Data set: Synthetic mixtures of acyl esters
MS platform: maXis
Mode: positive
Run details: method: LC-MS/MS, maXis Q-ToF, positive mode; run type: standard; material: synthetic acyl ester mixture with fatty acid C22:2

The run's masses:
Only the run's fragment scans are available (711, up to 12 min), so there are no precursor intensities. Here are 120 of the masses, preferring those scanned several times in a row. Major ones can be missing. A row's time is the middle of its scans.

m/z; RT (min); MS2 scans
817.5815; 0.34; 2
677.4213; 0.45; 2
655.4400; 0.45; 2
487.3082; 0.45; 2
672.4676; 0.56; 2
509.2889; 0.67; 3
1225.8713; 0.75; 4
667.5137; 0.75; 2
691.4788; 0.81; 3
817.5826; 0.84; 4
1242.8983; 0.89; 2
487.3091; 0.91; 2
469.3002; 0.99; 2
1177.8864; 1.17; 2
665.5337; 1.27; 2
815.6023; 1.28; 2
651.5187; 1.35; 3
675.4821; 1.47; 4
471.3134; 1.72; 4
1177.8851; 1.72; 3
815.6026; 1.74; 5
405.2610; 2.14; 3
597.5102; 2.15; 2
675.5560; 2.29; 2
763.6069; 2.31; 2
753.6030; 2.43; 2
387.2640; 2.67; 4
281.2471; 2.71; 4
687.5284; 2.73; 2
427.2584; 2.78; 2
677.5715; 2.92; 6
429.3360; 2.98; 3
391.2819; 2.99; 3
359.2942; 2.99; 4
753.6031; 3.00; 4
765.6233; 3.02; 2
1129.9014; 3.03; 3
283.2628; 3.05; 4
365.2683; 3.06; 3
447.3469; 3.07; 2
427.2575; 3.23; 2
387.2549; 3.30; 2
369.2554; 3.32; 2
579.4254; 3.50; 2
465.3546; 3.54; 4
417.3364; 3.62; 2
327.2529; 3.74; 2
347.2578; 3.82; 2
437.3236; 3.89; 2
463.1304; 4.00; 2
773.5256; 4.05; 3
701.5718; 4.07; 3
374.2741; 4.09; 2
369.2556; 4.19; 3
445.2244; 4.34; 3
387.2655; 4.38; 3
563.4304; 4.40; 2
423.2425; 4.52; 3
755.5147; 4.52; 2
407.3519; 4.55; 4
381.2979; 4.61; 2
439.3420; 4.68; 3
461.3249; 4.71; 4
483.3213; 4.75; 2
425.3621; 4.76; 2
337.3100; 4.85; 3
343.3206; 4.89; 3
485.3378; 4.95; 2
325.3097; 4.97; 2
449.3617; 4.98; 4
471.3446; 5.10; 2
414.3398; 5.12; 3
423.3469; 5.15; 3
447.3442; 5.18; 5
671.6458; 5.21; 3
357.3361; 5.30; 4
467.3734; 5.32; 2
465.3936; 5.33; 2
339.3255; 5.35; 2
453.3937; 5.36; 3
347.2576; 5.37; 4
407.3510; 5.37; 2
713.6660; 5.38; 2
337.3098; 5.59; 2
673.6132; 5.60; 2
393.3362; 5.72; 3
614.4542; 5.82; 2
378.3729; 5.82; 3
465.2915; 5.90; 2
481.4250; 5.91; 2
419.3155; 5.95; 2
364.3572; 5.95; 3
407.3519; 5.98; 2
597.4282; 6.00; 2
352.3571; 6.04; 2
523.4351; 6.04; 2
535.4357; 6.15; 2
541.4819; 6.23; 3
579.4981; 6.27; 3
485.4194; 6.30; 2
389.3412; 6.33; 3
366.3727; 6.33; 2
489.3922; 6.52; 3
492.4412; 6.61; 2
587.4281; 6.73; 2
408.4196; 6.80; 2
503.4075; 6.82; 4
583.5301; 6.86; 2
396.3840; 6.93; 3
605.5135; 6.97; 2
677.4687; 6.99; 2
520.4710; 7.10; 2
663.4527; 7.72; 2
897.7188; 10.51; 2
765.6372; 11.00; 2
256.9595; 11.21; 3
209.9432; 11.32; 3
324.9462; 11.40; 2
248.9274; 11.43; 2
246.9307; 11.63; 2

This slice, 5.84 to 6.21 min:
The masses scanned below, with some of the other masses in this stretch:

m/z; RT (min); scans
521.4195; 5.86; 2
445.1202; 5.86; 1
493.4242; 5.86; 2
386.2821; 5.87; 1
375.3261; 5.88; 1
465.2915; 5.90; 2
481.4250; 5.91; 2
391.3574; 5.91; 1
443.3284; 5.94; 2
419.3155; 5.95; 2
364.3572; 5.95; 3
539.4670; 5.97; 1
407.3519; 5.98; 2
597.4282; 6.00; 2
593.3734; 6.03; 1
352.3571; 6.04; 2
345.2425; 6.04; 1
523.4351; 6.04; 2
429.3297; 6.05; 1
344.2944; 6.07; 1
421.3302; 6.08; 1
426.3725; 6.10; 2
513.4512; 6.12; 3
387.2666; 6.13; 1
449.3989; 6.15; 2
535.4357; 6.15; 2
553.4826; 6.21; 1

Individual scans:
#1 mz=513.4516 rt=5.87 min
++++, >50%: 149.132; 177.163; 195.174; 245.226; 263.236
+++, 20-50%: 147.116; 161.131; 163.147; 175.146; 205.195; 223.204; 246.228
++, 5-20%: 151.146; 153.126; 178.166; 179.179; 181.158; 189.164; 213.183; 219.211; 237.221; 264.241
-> Tentative composition C31H61O5+. Likely class: Fatty Acyls.
Peak formulas, by exact mass:
m/z 179.179 C13H23+
m/z 181.158 C12H21O+
m/z 189.164 C14H21+
m/z 195.174 C13H23O+
m/z 205.195 C15H25+
m/z 219.211 C16H27+
m/z 223.204 C15H27O+
m/z 237.221 C16H29O+
m/z 245.226 C18H29+
m/z 263.236 C18H31O+

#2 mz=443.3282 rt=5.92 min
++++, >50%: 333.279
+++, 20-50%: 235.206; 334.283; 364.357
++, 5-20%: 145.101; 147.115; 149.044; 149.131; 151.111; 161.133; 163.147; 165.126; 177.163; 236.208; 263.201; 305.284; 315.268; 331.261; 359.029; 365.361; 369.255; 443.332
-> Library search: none. Formula: undetermined.

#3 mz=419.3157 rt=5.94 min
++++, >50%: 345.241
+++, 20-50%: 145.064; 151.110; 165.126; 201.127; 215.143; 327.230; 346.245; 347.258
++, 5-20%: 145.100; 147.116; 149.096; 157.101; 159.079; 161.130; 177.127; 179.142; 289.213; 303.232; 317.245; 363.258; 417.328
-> Tentative composition C26H43O4+.
Peak formulas, by exact mass:
m/z 145.064 C10H9O+
m/z 149.096 C10H13O+
m/z 157.101 C12H13+
m/z 177.127 C12H17O+
m/z 179.142 C12H19O+
m/z 201.127 C14H17O+
m/z 215.143 C15H19O+
m/z 303.232 C20H31O2+
m/z 345.241 C22H33O3+ (loss of C4H10O)
m/z 347.258 C22H35O3+ (loss of C4H8O)

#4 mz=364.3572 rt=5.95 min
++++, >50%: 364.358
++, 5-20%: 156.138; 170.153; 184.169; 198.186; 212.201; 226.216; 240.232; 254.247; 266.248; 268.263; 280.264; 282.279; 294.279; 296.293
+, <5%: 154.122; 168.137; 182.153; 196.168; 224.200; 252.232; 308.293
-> The ion is C24H46NO+. Likely class: Fatty Acyls.
Peak formulas, by exact mass:
m/z 154.122 C9H16NO+
m/z 156.138 C9H18NO+
m/z 168.137 C10H18NO+
m/z 170.153 C10H20NO+
m/z 182.153 C11H20NO+
m/z 184.169 C11H22NO+
m/z 198.186 C12H24NO+
m/z 212.201 C13H26NO+
m/z 224.200 C14H26NO+
m/z 226.216 C14H28NO+
m/z 240.232 C15H30NO+
m/z 252.232 C16H30NO+
m/z 254.247 C16H32NO+
m/z 266.248 C17H32NO+ (loss of C7H14)
m/z 268.263 C17H34NO+ (loss of C7H12)
m/z 280.264 C18H34NO+ (loss of C6H12)
m/z 282.279 C18H36NO+ (loss of C6H10)
m/z 294.279 C19H36NO+ (loss of C5H10)
m/z 296.293 C19H38NO+ (loss of C5H8)
m/z 308.293 C20H38NO+ (loss of C4H8)
m/z 364.358 precursor

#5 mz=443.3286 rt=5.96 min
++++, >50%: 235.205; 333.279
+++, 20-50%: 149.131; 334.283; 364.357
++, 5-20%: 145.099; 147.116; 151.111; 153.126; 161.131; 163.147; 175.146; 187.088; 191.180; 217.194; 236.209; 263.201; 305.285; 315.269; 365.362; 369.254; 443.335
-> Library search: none. Formula: undetermined.

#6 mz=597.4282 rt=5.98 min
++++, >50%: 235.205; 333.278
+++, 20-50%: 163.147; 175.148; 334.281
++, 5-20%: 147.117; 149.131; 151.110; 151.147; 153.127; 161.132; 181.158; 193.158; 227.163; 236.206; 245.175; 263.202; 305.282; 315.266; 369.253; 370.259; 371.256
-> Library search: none. Formula: undetermined.

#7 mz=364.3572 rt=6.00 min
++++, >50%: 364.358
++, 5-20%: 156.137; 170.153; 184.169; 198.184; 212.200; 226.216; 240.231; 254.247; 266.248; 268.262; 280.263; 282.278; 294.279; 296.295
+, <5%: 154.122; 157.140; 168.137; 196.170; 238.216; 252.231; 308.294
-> The ion is C24H46NO+. Likely class: Fatty Acyls.
Peak formulas, by exact mass:
m/z 154.122 C9H16NO+
m/z 156.137 C9H18NO+
m/z 168.137 C10H18NO+
m/z 170.153 C10H20NO+
m/z 184.169 C11H22NO+
m/z 196.170 C12H22NO+
m/z 198.184 C12H24NO+
m/z 212.200 C13H26NO+
m/z 226.216 C14H28NO+
m/z 238.216 C15H28NO+
m/z 240.231 C15H30NO+
m/z 252.231 C16H30NO+
m/z 254.247 C16H32NO+
m/z 266.248 C17H32NO+ (loss of C7H14)
m/z 268.262 C17H34NO+ (loss of C7H12)
m/z 280.263 C18H34NO+ (loss of C6H12)
m/z 282.278 C18H36NO+ (loss of C6H10)
m/z 294.279 C19H36NO+ (loss of C5H10)
m/z 296.295 C19H38NO+ (loss of C5H8)
m/z 308.294 C20H38NO+ (loss of C4H8)
m/z 364.358 precursor

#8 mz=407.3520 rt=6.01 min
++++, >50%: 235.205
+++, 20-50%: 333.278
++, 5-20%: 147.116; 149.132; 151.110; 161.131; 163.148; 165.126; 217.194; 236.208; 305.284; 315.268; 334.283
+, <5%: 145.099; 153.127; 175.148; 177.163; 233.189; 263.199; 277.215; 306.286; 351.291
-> Ion C26H47O3+, likely [M+H]+ of C26H46O3; structure open.
Peak formulas, by exact mass:
m/z 165.126 C11H17O+
m/z 235.205 C16H27O+
m/z 263.199 C17H27O2+
m/z 305.284 C21H37O+

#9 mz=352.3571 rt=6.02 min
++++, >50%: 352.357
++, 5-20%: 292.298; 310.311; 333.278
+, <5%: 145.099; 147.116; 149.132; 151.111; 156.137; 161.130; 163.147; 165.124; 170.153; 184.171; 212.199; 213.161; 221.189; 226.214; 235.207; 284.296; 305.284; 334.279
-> Tentative composition C23H46NO+. A better scan would help confirm this.

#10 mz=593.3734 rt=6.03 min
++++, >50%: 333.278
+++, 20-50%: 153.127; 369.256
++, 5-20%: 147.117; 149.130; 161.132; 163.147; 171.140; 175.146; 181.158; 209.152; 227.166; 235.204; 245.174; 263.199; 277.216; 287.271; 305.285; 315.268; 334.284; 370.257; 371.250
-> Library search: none. Formula: undetermined.

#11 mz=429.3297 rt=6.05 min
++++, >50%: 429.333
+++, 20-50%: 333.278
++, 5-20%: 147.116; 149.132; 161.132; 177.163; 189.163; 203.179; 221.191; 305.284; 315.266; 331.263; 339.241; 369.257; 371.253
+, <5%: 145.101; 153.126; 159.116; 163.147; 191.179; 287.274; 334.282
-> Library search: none. Formula: undetermined. Low-mass fragments fit 159.116 C12H15+.

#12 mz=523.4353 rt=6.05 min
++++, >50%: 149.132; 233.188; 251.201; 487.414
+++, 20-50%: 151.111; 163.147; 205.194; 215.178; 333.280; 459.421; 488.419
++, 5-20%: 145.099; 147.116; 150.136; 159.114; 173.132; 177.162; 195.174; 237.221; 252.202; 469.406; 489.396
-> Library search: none. Formula: undetermined. Losses from the precursor: 2 H2O to 487.414. Low-mass fragments fit 173.132 C13H17+.

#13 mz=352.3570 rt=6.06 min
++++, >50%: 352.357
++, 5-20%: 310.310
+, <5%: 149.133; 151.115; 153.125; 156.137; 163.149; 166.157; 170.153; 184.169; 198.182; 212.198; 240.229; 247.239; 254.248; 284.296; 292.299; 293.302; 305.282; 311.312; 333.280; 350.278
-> Tentative composition C23H46NO+.
Peak formulas, by exact mass:
m/z 170.153 C10H20NO+
m/z 184.169 C11H22NO+
m/z 254.248 C16H32NO+ (loss of C7H14)
m/z 292.299 C20H38N+ (loss of C3H8O)
m/z 310.310 C20H40NO+ (loss of C3H6)
m/z 352.357 precursor

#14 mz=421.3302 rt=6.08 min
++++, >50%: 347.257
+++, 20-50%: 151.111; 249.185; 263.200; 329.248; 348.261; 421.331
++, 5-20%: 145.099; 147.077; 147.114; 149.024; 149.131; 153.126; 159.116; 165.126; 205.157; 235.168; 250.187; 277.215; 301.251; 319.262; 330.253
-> Tentative composition C26H45O4+.
Peak formulas, by exact mass:
m/z 159.116 C12H15+
m/z 165.126 C11H17O+
m/z 235.168 C15H23O2+
m/z 249.185 C16H25O2+
m/z 263.200 C17H27O2+
m/z 277.215 C18H29O2+
m/z 301.251 C21H33O+
m/z 319.262 C21H35O2+
m/z 347.257 C22H35O3+ (loss of C4H10O)
m/z 421.331 precursor

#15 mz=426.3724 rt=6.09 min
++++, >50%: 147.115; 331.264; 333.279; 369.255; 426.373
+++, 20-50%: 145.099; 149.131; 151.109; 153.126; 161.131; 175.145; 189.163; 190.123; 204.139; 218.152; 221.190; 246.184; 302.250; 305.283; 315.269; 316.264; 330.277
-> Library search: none. Formula: undetermined.

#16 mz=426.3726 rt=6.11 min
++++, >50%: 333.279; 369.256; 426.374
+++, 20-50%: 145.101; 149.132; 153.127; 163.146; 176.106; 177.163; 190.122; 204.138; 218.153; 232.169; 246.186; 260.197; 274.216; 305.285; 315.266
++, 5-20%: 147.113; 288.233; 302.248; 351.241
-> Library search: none. Formula: undetermined.

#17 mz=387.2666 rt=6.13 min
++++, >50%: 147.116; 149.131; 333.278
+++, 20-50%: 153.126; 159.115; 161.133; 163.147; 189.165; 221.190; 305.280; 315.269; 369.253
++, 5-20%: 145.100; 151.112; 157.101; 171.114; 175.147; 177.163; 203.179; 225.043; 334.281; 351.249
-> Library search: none. Formula: undetermined. Low-mass fragments fit 157.101 C12H13+.

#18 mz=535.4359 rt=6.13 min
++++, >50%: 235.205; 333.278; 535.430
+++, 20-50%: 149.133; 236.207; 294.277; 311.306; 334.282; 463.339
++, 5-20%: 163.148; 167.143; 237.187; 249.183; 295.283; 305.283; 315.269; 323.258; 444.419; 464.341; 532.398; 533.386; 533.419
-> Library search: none. Formula: undetermined. Low-mass fragments fit 167.143 C11H19O+.

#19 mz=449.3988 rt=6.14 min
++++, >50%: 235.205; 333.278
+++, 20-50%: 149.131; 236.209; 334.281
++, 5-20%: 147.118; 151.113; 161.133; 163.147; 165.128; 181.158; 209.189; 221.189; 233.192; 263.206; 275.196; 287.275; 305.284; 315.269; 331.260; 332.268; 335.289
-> Ion C29H53O3+, likely [M+H]+ of C29H52O3; structure open.
Peak formulas, by exact mass:
m/z 165.128 C11H17O+
m/z 181.158 C12H21O+
m/z 209.189 C14H25O+
m/z 221.189 C15H25O+
m/z 235.205 C16H27O+
m/z 305.284 C21H37O+

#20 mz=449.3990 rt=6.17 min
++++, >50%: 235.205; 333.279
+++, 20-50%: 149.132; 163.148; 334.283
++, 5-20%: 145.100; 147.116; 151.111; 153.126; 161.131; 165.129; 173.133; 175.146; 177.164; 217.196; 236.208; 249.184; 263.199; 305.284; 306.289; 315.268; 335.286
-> Ion C29H53O3+, likely [M+H]+ of C29H52O3; structure open.
Peak formulas, by exact mass:
m/z 173.133 C13H17+
m/z 235.205 C16H27O+
m/z 249.184 C16H25O2+
m/z 263.199 C17H27O2+
m/z 305.284 C21H37O+

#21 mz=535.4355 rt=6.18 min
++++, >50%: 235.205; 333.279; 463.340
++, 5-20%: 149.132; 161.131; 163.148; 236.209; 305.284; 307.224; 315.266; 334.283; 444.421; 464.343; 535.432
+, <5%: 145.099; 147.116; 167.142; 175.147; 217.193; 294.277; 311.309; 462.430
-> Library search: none. Formula: undetermined.

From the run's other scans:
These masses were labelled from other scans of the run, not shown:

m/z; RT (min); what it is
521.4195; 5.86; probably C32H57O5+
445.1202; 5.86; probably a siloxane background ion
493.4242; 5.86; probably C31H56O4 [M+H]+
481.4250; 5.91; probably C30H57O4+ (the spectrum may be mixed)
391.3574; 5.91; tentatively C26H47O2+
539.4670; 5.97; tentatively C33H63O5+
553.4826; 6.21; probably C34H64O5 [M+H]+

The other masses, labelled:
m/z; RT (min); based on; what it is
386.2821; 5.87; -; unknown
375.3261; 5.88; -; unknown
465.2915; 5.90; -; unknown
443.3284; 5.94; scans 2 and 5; unknown
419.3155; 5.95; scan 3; tentatively C26H43O4+
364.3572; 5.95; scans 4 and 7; C24H46NO+
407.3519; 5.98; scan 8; probably C26H46O3 [M+H]+
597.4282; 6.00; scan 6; unknown
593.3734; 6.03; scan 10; unknown
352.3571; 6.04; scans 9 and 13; tentatively C23H46NO+
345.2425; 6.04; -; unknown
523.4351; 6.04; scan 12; unknown
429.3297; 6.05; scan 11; unknown
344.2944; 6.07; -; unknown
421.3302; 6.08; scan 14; tentatively C26H45O4+
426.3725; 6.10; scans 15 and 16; unknown
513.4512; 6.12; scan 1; tentatively C31H61O5+
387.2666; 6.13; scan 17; unknown
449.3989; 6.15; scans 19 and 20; probably C29H52O3 [M+H]+
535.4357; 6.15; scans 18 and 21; unknown